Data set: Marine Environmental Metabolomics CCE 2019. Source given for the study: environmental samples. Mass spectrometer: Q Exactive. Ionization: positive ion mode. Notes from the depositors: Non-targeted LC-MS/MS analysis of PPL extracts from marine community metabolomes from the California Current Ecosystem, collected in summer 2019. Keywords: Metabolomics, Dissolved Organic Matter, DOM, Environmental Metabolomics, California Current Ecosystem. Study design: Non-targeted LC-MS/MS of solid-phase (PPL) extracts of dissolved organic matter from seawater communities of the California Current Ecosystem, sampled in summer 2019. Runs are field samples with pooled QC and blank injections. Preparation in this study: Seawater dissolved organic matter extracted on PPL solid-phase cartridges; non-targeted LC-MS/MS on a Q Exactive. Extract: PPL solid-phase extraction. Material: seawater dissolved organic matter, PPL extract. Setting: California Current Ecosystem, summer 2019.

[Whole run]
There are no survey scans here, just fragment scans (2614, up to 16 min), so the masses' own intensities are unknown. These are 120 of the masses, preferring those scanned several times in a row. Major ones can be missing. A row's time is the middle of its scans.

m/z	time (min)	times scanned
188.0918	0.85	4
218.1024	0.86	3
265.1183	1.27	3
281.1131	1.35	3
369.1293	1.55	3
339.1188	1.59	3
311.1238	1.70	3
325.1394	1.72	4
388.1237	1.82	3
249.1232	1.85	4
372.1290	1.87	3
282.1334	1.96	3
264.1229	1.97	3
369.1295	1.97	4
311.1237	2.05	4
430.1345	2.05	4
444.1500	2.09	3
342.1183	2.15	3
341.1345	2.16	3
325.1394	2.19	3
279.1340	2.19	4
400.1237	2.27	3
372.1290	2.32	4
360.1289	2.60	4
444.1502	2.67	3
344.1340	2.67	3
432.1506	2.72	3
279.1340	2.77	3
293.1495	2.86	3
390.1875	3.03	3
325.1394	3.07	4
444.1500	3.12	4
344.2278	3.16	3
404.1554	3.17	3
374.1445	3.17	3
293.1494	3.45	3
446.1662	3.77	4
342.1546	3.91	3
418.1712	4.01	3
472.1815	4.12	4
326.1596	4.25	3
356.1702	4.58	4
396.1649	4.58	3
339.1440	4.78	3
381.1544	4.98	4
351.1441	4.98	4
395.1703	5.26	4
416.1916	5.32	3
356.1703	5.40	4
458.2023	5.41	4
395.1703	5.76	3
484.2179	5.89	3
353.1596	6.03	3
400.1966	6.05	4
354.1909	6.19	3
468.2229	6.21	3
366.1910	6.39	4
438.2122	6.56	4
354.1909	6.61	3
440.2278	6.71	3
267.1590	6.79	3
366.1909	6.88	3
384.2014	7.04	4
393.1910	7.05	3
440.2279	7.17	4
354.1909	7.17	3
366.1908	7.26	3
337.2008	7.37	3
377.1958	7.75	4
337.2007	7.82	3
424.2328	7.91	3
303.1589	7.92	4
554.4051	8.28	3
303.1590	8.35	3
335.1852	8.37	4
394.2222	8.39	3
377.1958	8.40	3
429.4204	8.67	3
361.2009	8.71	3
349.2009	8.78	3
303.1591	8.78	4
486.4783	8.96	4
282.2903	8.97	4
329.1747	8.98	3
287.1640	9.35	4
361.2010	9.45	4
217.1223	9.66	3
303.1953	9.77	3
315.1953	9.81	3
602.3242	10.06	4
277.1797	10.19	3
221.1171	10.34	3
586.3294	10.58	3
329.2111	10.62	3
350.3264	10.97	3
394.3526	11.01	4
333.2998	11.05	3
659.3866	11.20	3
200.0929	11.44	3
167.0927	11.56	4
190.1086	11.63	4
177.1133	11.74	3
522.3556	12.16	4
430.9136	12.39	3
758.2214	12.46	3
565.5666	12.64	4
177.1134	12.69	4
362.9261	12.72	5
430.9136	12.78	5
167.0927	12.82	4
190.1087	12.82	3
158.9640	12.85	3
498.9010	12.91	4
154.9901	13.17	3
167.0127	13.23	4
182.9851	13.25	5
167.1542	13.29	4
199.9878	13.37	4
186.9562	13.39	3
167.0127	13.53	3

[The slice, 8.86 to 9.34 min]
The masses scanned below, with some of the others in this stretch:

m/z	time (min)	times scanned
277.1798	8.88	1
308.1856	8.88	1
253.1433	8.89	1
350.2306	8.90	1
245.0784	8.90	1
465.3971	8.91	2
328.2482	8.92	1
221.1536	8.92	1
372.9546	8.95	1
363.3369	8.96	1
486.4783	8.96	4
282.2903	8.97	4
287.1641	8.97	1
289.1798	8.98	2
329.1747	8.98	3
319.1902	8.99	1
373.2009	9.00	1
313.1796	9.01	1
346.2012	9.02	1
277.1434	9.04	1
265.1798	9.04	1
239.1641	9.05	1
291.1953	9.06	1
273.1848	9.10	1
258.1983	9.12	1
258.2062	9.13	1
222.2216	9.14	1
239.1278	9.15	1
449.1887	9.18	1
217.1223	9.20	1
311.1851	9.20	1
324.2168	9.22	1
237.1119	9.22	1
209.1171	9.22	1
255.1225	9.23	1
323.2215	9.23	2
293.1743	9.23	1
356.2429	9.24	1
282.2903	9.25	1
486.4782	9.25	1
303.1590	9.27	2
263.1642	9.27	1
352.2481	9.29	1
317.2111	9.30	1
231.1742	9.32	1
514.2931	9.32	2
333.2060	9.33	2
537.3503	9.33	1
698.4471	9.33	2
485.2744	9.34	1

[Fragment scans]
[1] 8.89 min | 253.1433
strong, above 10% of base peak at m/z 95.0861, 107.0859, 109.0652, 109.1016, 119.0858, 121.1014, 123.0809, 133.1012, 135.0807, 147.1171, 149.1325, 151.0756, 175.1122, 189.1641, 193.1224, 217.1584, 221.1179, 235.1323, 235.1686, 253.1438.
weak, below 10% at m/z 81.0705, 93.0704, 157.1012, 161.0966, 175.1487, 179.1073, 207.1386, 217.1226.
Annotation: Ion C14H21O4+, likely [M+H]+ of C14H20O4; structure open. (p = 0.70).
Assigned peaks:
- 81.0705 C6H9+
- 93.0704 C7H9+
- 95.0861 C7H11+
- 107.0859 C8H11+
- 109.0652 C7H9O+
- 109.1016 C8H13+
- 119.0858 C9H11+
- 121.1014 C9H13+
- 123.0809 C8H11O+
- 135.0807 C9H11O+
- 147.1171 C11H15+
- 149.1325 C11H17+
- 151.0756 C9H11O2+
- 157.1012 C12H13+
- 161.0966 C11H13O+ (loss of C3H8O3)
- 175.1122 C12H15O+ (loss of C2H6O3)
- 175.1487 C13H19+ (loss of CH2O4)
- 179.1073 C11H15O2+ (loss of C3H6O2)
- 193.1224 C12H17O2+ (loss of C2H4O2)
- 207.1386 C13H19O2+ (loss of CH2O2)
- 217.1226 C14H17O2+ (loss of 2 H2O)
- 221.1179 C13H17O3+ (loss of CH4O)
- 253.1438 C14H21O4+ (precursor)

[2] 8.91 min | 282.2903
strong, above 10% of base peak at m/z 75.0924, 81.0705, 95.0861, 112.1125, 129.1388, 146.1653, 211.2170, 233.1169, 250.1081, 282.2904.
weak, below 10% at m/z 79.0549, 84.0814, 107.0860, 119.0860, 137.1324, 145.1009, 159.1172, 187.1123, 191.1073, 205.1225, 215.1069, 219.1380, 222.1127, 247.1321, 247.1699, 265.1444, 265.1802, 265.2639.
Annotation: Ion C17H36N3+, likely [M+H]+ of C17H35N3; structure open. (p = 0.96).
Assigned peaks:
- 75.0924 C3H11N2+
- 79.0549 C6H7+
- 81.0705 C6H9+
- 84.0814 C5H10N+
- 95.0861 C7H11+
- 112.1125 C7H14N+
- 129.1388 C7H17N2+
- 137.1324 C10H17+
- 146.1653 C7H20N3+
- 211.2170 C13H27N2+ (loss of C4H9N)
- 265.2639 C17H33N2+ (loss of NH3)
- 282.2904 C17H36N3+ (precursor)
Possible structures for C17H35N3 [M+H]+ (probability):
- 0.08 CC(C)=CCCC(C)=CCNCCCNCCCCN (in silico)
- 0.06 CC(C)=CCCC(C)=CCNCCCCNCCCN (in silico)
- 0.86 not listed

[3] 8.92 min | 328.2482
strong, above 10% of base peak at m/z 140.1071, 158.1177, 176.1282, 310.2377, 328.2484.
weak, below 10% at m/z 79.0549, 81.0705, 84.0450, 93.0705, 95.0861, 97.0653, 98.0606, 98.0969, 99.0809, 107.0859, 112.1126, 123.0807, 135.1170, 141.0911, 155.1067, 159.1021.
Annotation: C18H33NO4, [M+H]+: CC(C)CC1NC(=O)CCCCCCCC(C)OC(=O)CC1O or an isomer (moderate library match).
Assigned peaks:
- 107.0859 C8H11+
- 112.1126 C7H14N+
- 123.0807 C8H11O+
- 135.1170 C10H15+
- 140.1071 C8H14NO+
- 158.1177 C8H16NO2+
- 176.1282 C8H18NO3+
- 310.2377 C18H32NO3+ (loss of H2O)
- 328.2484 C18H34NO4+ (precursor)

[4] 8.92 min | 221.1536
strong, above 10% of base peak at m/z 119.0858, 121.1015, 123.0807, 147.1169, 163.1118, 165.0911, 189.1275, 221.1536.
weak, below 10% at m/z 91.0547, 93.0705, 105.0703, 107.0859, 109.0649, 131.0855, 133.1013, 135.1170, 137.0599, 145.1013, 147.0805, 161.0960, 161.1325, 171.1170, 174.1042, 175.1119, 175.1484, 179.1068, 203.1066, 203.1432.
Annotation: Ion formula C14H21O2+; adduct and structure open. (p = 1.00).
Assigned peaks:
- 105.0703 C8H9+
- 119.0858 C9H11+
- 121.1015 C9H13+
- 123.0807 C8H11O+ (loss of C6H10O)
- 131.0855 C10H11+ (loss of C4H10O2)
- 147.1169 C11H15+ (loss of C3H6O2)
- 161.0960 C11H13O+ (loss of C3H8O)
- 161.1325 C12H17+ (loss of C2H4O2)
- 163.1118 C11H15O+ (loss of C3H6O)
- 165.0911 C10H13O2+ (loss of C4H8)
- 171.1170 C13H15+
- 189.1275 C13H17O+ (loss of CH4O)
- 221.1536 C14H21O2+ (precursor)

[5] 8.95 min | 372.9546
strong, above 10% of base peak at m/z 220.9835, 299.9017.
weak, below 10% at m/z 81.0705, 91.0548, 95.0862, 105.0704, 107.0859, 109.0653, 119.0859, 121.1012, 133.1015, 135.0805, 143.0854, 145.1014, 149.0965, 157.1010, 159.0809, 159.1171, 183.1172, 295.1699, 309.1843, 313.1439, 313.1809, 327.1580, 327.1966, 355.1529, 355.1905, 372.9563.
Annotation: Ion C13H15Br2N2O+, likely [M+H]+ of C13H14Br2N2O; structure open. (p = 0.99).
Assigned peaks:
- 81.0705 C6H9+
- 107.0859 C8H11+
- 119.0859 C9H11+
- 121.1012 C9H13+
- 135.0805 C9H11O+
- 143.0854 C11H11+
- 149.0965 C10H13O+
- 157.1010 C12H13+
- 220.9835 C10H8BrN+•
- 299.9017 C10H8Br2N+ (loss of C3H7NO)
- 372.9563 C13H15Br2N2O+ (precursor)

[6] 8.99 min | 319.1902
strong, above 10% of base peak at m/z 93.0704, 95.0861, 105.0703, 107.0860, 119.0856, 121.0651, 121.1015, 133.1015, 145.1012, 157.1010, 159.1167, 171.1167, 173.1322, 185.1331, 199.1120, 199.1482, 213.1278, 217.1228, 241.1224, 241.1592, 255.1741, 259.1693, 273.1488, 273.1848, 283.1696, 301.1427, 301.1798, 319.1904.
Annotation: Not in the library, but it fragments like parthenolide (C=C1C(=O)OC2C1CCC(C)=CCCC1(C)OC21) offset by +70.0419 = +C4H6O. Likely C19H26O4, observed as [M+H]+. Treat the relationship as a lead only.
Assigned peaks:
- 93.0704 C7H9+
- 95.0861 C7H11+
- 105.0703 C8H9+
- 107.0860 C8H11+
- 119.0856 C9H11+
- 121.0651 C8H9O+
- 121.1015 C9H13+
- 157.1010 C12H13+
- 159.1167 C12H15+
- 171.1167 C13H15+
- 185.1331 C14H17+
- 199.1120 C14H15O+
- 213.1278 C15H17O+
- 217.1228 C14H17O2+
- 241.1224 C16H17O2+
- 241.1592 C17H21O+ (loss of C2H6O3)
- 259.1693 C17H23O2+ (loss of C2H4O2)
- 273.1488 C17H21O3+ (loss of C2H6O)
- 273.1848 C18H25O2+ (loss of CH2O2)
- 283.1696 C19H23O2+ (loss of 2 H2O)
- 301.1798 C19H25O3+ (loss of H2O)
- 319.1904 C19H27O4+ (precursor)

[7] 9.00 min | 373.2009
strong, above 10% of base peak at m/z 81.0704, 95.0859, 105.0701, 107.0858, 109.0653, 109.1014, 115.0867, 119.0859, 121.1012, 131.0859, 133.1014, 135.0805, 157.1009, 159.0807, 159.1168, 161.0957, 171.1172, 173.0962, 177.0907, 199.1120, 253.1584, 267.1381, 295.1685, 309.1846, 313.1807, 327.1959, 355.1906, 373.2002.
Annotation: Ion formula C22H29O5+; adduct and structure open. (p = 1.00).
Assigned peaks:
- 81.0704 C6H9+
- 95.0859 C7H11+
- 105.0701 C8H9+
- 107.0858 C8H11+
- 109.0653 C7H9O+
- 109.1014 C8H13+
- 119.0859 C9H11+
- 121.1012 C9H13+
- 131.0859 C10H11+
- 135.0805 C9H11O+
- 157.1009 C12H13+
- 159.0807 C11H11O+
- 159.1168 C12H15+
- 161.0957 C11H13O+
- 171.1172 C13H15+
- 173.0962 C12H13O+
- 177.0907 C11H13O2+
- 199.1120 C14H15O+
- 267.1381 C18H19O2+
- 313.1807 C20H25O3+ (loss of C2H4O2)
- 327.1959 C21H27O3+ (loss of CH2O2)
- 355.1906 C22H27O4+ (loss of H2O)
- 373.2002 C22H29O5+ (precursor)

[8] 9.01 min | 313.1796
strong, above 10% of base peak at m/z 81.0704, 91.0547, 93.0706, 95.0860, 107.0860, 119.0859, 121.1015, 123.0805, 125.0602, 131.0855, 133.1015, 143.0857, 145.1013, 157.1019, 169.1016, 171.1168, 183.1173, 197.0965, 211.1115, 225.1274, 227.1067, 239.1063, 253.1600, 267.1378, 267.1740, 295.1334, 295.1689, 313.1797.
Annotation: Ion formula C20H25O3+; adduct and structure open. (p = 1.00).
Assigned peaks:
- 81.0704 C6H9+
- 91.0547 C7H7+
- 93.0706 C7H9+
- 95.0860 C7H11+
- 107.0860 C8H11+
- 119.0859 C9H11+
- 121.1015 C9H13+
- 123.0805 C8H11O+
- 125.0602 C7H9O2+
- 131.0855 C10H11+
- 143.0857 C11H11+
- 157.1019 C12H13+
- 169.1016 C13H13+
- 171.1168 C13H15+
- 183.1173 C14H15+
- 197.0965 C14H13O+
- 211.1115 C15H15O+
- 225.1274 C16H17O+ (loss of C4H8O2)
- 227.1067 C15H15O2+ (loss of C5H10O)
- 253.1600 C18H21O+ (loss of C2H4O2)
- 267.1378 C18H19O2+ (loss of C2H6O)
- 313.1797 C20H25O3+ (precursor)

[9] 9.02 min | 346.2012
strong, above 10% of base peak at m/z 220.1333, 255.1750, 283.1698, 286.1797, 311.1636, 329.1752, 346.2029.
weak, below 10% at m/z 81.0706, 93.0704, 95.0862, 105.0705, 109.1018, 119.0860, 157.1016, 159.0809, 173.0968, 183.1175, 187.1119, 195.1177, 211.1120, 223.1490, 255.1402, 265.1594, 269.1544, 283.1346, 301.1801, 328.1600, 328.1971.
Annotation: Ion formula C20H28NO4+; adduct and structure open. (p = 1.00).
Assigned peaks:
- 81.0706 C6H9+
- 93.0704 C7H9+
- 95.0862 C7H11+
- 105.0705 C8H9+
- 109.1018 C8H13+
- 119.0860 C9H11+
- 157.1016 C12H13+
- 159.0809 C11H11O+
- 173.0968 C12H13O+
- 183.1175 C14H15+
- 187.1119 C13H15O+
- 195.1177 C15H15+
- 211.1120 C15H15O+
- 220.1333 C13H18NO2+
- 223.1490 C17H19+
- 255.1750 C18H23O+ (loss of C2H5NO3)
- 265.1594 C19H21O+
- 269.1544 C18H21O2+ (loss of C2H7NO2)
- 283.1346 C18H19O3+
- 283.1698 C19H23O2+ (loss of CH5NO2)
- 301.1801 C19H25O3+ (loss of CH3NO)
- 329.1752 C20H25O4+ (loss of NH3)
- 346.2029 C20H28NO4+ (precursor)

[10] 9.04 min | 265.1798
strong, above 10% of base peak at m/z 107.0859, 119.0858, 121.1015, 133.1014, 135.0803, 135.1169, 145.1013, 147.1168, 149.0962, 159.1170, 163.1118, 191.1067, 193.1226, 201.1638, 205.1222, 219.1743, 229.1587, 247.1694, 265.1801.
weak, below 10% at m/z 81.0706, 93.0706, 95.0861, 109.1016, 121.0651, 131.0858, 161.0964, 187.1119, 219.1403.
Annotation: Ion formula C16H25O3+; adduct and structure open. (p = 0.99).
Assigned peaks:
- 81.0706 C6H9+
- 93.0706 C7H9+
- 95.0861 C7H11+
- 107.0859 C8H11+
- 109.1016 C8H13+
- 119.0858 C9H11+
- 121.0651 C8H9O+
- 121.1015 C9H13+
- 131.0858 C10H11+
- 135.0803 C9H11O+
- 135.1169 C10H15+
- 147.1168 C11H15+
- 149.0962 C10H13O+
- 159.1170 C12H15+
- 161.0964 C11H13O+
- 163.1118 C11H15O+
- 187.1119 C13H15O+
- 191.1067 C12H15O2+ (loss of C4H10O)
- 193.1226 C12H17O2+ (loss of C4H8O)
- 201.1638 C15H21+ (loss of CH2O2 + H2O)
- 205.1222 C13H17O2+ (loss of C3H8O)
- 219.1743 C15H23O+ (loss of CH2O2)
- 229.1587 C16H21O+ (loss of 2 H2O)
- 247.1694 C16H23O2+ (loss of H2O)
- 265.1801 C16H25O3+ (precursor)

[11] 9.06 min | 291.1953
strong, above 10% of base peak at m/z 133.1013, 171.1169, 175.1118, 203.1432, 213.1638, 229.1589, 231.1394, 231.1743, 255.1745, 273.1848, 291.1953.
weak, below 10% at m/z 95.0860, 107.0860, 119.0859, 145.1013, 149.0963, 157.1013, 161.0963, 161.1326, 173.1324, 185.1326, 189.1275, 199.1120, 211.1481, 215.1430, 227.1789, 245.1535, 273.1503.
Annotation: Ion C18H27O3+, likely [M+H]+ of C18H26O3; structure open. (p = 0.97).
Assigned peaks:
- 95.0860 C7H11+
- 107.0860 C8H11+
- 119.0859 C9H11+
- 149.0963 C10H13O+
- 157.1013 C12H13+
- 161.0963 C11H13O+
- 161.1326 C12H17+
- 171.1169 C13H15+
- 173.1324 C13H17+
- 175.1118 C12H15O+
- 185.1326 C14H17+
- 189.1275 C13H17O+
- 203.1432 C14H19O+ (loss of C4H8O2)
- 211.1481 C16H19+
- 213.1638 C16H21+ (loss of C2H6O3)
- 215.1430 C15H19O+ (loss of C3H8O2)
- 229.1589 C16H21O+ (loss of C2H6O2)
- 231.1394 C15H19O2+ (loss of C3H8O)
- 231.1743 C16H23O+ (loss of C2H4O2)
- 245.1535 C16H21O2+ (loss of C2H6O)
- 255.1745 C18H23O+ (loss of 2 H2O)
- 273.1848 C18H25O2+ (loss of H2O)
- 291.1953 C18H27O3+ (precursor)

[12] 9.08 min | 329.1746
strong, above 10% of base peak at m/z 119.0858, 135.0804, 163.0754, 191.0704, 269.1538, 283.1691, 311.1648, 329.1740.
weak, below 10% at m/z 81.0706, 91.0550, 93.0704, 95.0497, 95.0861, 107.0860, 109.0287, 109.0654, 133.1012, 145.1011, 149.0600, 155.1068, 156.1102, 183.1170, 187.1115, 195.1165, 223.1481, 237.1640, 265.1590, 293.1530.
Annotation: Ion formula C20H25O4+; adduct and structure open. (p = 1.00).
Assigned peaks:
- 81.0706 C6H9+
- 91.0550 C7H7+
- 93.0704 C7H9+
- 95.0497 C6H7O+
- 95.0861 C7H11+
- 107.0860 C8H11+
- 109.0287 C6H5O2+
- 109.0654 C7H9O+
- 119.0858 C9H11+
- 135.0804 C9H11O+
- 149.0600 C9H9O2+
- 155.1068 C9H15O2+
- 163.0754 C10H11O2+
- 183.1170 C14H15+
- 187.1115 C13H15O+
- 191.0704 C11H11O3+
- 195.1165 C15H15+
- 223.1481 C17H19+
- 237.1640 C18H21+ (loss of C2H4O4)
- 265.1590 C19H21O+ (loss of CH2O2 + H2O)
- 269.1538 C18H21O2+ (loss of C2H4O2)
- 311.1648 C20H23O3+ (loss of H2O)
- 329.1740 C20H25O4+ (precursor)

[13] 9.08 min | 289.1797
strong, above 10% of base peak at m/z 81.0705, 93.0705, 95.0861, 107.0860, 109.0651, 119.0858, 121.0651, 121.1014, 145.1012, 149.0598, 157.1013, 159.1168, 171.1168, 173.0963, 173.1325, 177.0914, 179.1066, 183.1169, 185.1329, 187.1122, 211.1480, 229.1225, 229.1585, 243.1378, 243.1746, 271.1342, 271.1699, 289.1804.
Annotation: Ion formula C18H25O3+; adduct and structure open. (p = 0.99).
Assigned peaks:
- 81.0705 C6H9+
- 93.0705 C7H9+
- 95.0861 C7H11+
- 107.0860 C8H11+
- 109.0651 C7H9O+
- 119.0858 C9H11+
- 121.0651 C8H9O+
- 121.1014 C9H13+
- 149.0598 C9H9O2+
- 157.1013 C12H13+
- 159.1168 C12H15+
- 171.1168 C13H15+
- 173.0963 C12H13O+
- 173.1325 C13H17+
- 177.0914 C11H13O2+
- 179.1066 C11H15O2+
- 183.1169 C14H15+
- 185.1329 C14H17+
- 187.1122 C13H15O+
- 211.1480 C16H19+ (loss of C2H6O3)
- 229.1225 C15H17O2+ (loss of C3H8O)
- 229.1585 C16H21O+ (loss of C2H4O2)
- 243.1378 C16H19O2+ (loss of C2H6O)
- 243.1746 C17H23O+ (loss of CH2O2)
- 271.1699 C18H23O2+ (loss of H2O)
- 289.1804 C18H25O3+ (precursor)

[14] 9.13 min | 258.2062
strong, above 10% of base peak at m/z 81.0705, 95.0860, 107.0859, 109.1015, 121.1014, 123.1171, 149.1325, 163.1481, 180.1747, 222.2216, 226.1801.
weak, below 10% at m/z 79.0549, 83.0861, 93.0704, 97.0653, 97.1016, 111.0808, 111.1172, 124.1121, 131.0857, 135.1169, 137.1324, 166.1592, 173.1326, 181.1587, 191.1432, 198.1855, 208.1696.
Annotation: Ion formula C14H28NO3+; adduct and structure open. (p = 0.99).
Assigned peaks:
- 81.0705 C6H9+
- 83.0861 C6H11+
- 93.0704 C7H9+
- 95.0860 C7H11+
- 97.1016 C7H13+
- 107.0859 C8H11+
- 109.1015 C8H13+
- 121.1014 C9H13+
- 123.1171 C9H15+
- 135.1169 C10H15+
- 149.1325 C11H17+
- 163.1481 C12H19+
- 173.1326 C13H17+
- 180.1747 C12H22N+ (loss of C2H6O3)
- 181.1587 C12H21O+ (loss of C2H7NO2)
- 208.1696 C13H22NO+
- 226.1801 C13H24NO2+ (loss of CH4O)

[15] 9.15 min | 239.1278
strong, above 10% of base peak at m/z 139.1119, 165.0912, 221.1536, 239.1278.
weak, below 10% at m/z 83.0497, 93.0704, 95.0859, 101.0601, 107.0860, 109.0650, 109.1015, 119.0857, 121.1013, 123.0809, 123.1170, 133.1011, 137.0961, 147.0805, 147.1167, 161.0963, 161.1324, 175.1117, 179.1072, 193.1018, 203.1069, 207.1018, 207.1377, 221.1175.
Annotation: Ion C13H19O4+, likely [M+H]+ of C13H18O4; structure open. (p = 0.84).
Assigned peaks:
- 109.0650 C7H9O+
- 137.0961 C9H13O+
- 139.1119 C9H15O+
- 165.0912 C10H13O2+ (loss of C3H6O2)
- 179.1072 C11H15O2+ (loss of C2H4O2)
- 207.1018 C12H15O3+ (loss of CH4O)
- 239.1278 C13H19O4+ (precursor)

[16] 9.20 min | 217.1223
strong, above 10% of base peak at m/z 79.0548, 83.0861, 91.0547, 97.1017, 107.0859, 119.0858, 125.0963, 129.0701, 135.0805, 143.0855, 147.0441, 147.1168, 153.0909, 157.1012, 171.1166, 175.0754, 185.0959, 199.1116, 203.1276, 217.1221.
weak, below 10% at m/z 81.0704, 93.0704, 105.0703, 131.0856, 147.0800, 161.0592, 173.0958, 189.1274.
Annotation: Ion formula C14H17O2+; adduct and structure open. (p = 1.00).
Assigned peaks:
- 79.0548 C6H7+
- 81.0704 C6H9+
- 83.0861 C6H11+
- 91.0547 C7H7+
- 93.0704 C7H9+
- 97.1017 C7H13+
- 105.0703 C8H9+
- 107.0859 C8H11+
- 119.0858 C9H11+ (loss of C5H6O2)
- 125.0963 C8H13O+ (loss of C6H4O)
- 129.0701 C10H9+ (loss of C4H8O2)
- 131.0856 C10H11+ (loss of C4H6O2)
- 135.0805 C9H11O+ (loss of C5H6O)
- 143.0855 C11H11+ (loss of C3H6O2)
- 147.0441 C9H7O2+ (loss of C5H10)
- 147.0800 C10H11O+ (loss of C4H6O)
- 147.1168 C11H15+ (loss of C3H2O2)
- 153.0909 C9H13O2+ (loss of C5H4)
- 157.1012 C12H13+ (loss of C2H4O2)
- 161.0592 C10H9O2+ (loss of C4H8)
- 171.1166 C13H15+ (loss of CH2O2)
- 173.0958 C12H13O+ (loss of C2H4O)
- 175.0754 C11H11O2+ (loss of C3H6)
- 185.0959 C13H13O+ (loss of CH4O)
- 189.1274 C13H17O+ (loss of CO)
- 199.1116 C14H15O+ (loss of H2O)
- 217.1221 C14H17O2+ (precursor)

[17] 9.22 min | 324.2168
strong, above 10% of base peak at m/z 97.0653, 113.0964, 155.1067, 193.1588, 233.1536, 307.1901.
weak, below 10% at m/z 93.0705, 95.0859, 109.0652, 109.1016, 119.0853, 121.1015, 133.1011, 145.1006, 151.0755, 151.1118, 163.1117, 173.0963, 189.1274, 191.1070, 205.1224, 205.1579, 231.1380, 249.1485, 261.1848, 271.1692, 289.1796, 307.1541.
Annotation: Ion formula C18H30NO4+; adduct and structure open. (p = 1.00).
Assigned peaks:
- 95.0859 C7H11+
- 97.0653 C6H9O+
- 109.0652 C7H9O+
- 113.0964 C7H13O+
- 151.0755 C9H11O2+
- 155.1067 C9H15O2+
- 193.1588 C13H21O+
- 205.1224 C13H17O2+
- 231.1380 C15H19O2+
- 233.1536 C15H21O2+ (loss of C3H9NO2)
- 249.1485 C15H21O3+ (loss of C3H9NO)
- 261.1848 C17H25O2+ (loss of CH5NO2)

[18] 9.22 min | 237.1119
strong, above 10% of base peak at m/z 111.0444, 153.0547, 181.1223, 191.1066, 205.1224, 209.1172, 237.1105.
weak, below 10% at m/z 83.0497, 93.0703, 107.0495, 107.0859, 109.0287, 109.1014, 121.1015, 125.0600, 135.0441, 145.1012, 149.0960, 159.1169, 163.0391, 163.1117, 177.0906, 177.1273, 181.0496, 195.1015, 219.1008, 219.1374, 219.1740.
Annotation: Ion formula C13H17O4+; adduct and structure open. (p = 0.99).
Assigned peaks:
- 83.0497 C5H7O+
- 111.0444 C6H7O2+
- 121.1015 C9H13+
- 125.0600 C7H9O2+
- 149.0960 C10H13O+ (loss of C3H4O3)
- 153.0547 C8H9O3+ (loss of C5H8O)
- 159.1169 C12H15+ (loss of CH2O4)
- 163.1117 C11H15O+ (loss of C2H2O3)
- 181.0496 C9H9O4+ (loss of C4H8)
- 181.1223 C11H17O2+ (loss of C2O2)
- 191.1066 C12H15O2+ (loss of CH2O2)
- 195.1015 C11H15O3+ (loss of C2H2O)
- 209.1172 C12H17O3+ (loss of CO)
- 237.1105 C13H17O4+ (precursor)

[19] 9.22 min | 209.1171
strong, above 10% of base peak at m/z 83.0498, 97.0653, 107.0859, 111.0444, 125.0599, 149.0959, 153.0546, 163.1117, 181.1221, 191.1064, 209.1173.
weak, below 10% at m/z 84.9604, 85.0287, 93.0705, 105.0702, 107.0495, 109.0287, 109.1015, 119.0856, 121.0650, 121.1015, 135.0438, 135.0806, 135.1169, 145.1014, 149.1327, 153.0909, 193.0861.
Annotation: Ion formula C12H17O3+; adduct and structure open. (p = 1.00).
Assigned peaks:
- 83.0498 C5H7O+
- 85.0287 C4H5O2+
- 93.0705 C7H9+
- 97.0653 C6H9O+
- 105.0702 C8H9+
- 107.0495 C7H7O+
- 107.0859 C8H11+
- 109.0287 C6H5O2+
- 109.1015 C8H13+
- 111.0444 C6H7O2+ (loss of C6H10O)
- 119.0856 C9H11+ (loss of C3H6O3)
- 121.0650 C8H9O+ (loss of C4H8O2)
- 121.1015 C9H13+ (loss of C3H4O3)
- 125.0599 C7H9O2+ (loss of C5H8O)
- 135.0438 C8H7O2+ (loss of C4H10O)
- 135.0806 C9H11O+ (loss of C3H6O2)
- 135.1169 C10H15+ (loss of C2H2O3)
- 149.0959 C10H13O+ (loss of C2H4O2)
- 153.0546 C8H9O3+ (loss of C4H8)
- 153.0909 C9H13O2+ (loss of C3H4O)
- 163.1117 C11H15O+ (loss of CH2O2)
- 181.1221 C11H17O2+ (loss of CO)
- 191.1064 C12H15O2+ (loss of H2O)
- 193.0861 C11H13O3+ (loss of CH4)
- 209.1173 C12H17O3+ (precursor)

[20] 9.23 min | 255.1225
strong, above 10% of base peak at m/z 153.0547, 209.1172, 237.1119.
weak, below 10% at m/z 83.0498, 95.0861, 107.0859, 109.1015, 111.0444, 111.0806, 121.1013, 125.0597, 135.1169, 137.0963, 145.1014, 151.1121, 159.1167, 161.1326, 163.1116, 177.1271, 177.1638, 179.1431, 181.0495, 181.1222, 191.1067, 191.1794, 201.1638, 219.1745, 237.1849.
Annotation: Ion formula C13H19O5+; adduct and structure open. (p = 1.00).
Assigned peaks:
- 107.0859 C8H11+
- 109.1015 C8H13+
- 111.0444 C6H7O2+
- 121.1013 C9H13+
- 153.0547 C8H9O3+
- 181.1222 C11H17O2+ (loss of C2H2O3)
- 191.1067 C12H15O2+ (loss of CH2O2 + H2O)
- 209.1172 C12H17O3+ (loss of CH2O2)
- 237.1119 C13H17O4+ (loss of H2O)

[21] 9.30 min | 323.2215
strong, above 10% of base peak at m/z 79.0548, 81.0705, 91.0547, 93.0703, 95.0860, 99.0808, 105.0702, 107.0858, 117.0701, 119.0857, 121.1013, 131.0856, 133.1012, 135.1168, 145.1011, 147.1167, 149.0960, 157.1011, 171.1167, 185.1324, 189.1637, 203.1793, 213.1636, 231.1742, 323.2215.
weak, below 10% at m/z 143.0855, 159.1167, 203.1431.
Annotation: Ion formula C19H31O4+; adduct and structure open. (p = 1.00).
Assigned peaks:
- 79.0548 C6H7+
- 81.0705 C6H9+
- 91.0547 C7H7+
- 93.0703 C7H9+
- 95.0860 C7H11+
- 99.0808 C6H11O+
- 105.0702 C8H9+
- 107.0858 C8H11+
- 117.0701 C9H9+
- 119.0857 C9H11+
- 121.1013 C9H13+
- 131.0856 C10H11+
- 135.1168 C10H15+
- 143.0855 C11H11+
- 147.1167 C11H15+
- 149.0960 C10H13O+
- 157.1011 C12H13+
- 159.1167 C12H15+
- 171.1167 C13H15+
- 189.1637 C14H21+
- 203.1431 C14H19O+
- 203.1793 C15H23+
- 213.1636 C16H21+
- 231.1742 C16H23O+ (loss of C3H8O3)
- 323.2215 C19H31O4+ (precursor)

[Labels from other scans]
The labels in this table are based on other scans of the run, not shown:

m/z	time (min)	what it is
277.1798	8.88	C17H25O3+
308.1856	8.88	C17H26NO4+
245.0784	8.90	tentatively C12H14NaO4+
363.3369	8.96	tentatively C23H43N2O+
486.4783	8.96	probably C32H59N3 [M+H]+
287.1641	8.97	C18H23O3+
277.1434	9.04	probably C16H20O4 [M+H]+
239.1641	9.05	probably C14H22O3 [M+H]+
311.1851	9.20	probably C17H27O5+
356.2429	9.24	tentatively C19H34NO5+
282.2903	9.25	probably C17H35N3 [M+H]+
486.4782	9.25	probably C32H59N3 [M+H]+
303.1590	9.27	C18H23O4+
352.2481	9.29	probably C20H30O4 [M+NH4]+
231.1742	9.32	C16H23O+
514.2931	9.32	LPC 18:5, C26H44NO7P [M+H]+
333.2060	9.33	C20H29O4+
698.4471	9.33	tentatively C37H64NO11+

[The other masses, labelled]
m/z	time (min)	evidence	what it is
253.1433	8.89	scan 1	probably C14H20O4 [M+H]+
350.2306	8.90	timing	probably [M+Na]+ of the molecule that gives 328.2482 (tentatively CC(C)CC1NC(=O)CCCCCCCC(C)OC(=O)CC1O or an isomer)
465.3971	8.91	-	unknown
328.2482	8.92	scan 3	tentatively CC(C)CC1NC(=O)CCCCCCCC(C)OC(=O)CC1O or an isomer, C18H33NO4 [M+H]+
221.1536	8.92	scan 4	C14H21O2+
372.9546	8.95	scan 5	probably C13H14Br2N2O [M+H]+
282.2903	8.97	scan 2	probably C17H35N3 [M+H]+
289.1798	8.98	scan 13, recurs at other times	C18H25O3+ (perhaps background, or a peak's tail)
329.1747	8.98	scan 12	C20H25O4+
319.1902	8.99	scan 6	probably C19H26O4 [M+H]+
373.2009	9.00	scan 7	C22H29O5+
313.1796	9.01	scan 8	C20H25O3+
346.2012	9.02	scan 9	C20H28NO4+
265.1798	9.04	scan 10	C16H25O3+
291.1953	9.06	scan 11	probably C18H26O3 [M+H]+
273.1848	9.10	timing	probably [M+H-H2O]+ of the molecule that gives 291.1953 (C18H26O3)
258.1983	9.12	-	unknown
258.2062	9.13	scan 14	C14H28NO3+
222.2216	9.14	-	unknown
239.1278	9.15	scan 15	probably C13H18O4 [M+H]+
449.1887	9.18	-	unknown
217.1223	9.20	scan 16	C14H17O2+
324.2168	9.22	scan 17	C18H30NO4+
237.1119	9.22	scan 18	C13H17O4+
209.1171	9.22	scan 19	C12H17O3+
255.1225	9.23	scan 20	C13H19O5+
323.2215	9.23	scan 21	C19H31O4+
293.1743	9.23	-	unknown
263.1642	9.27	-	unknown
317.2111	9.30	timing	probably [M+H-H2O]+ of the molecule that gives 352.2481 (C20H30O4)
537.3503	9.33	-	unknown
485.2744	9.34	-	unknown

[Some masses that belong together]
- At 8.92 min, 2 masses probably come from one molecule, tentatively CC(C)CC1NC(=O)CCCCCCCC(C)OC(=O)CC1O or an isomer (C18H33NO4): 328.2482 [M+H]+ and 350.2306 [M+Na]+.
- At 9.06 min, 2 masses probably come from one molecule, C18H26O3: 291.1953 [M+H]+ and 273.1848 [M+H-H2O]+.
- At 9.29 min, 2 masses probably come from one molecule, C20H30O4: 352.2481 [M+NH4]+ and 317.2111 [M+H-H2O]+.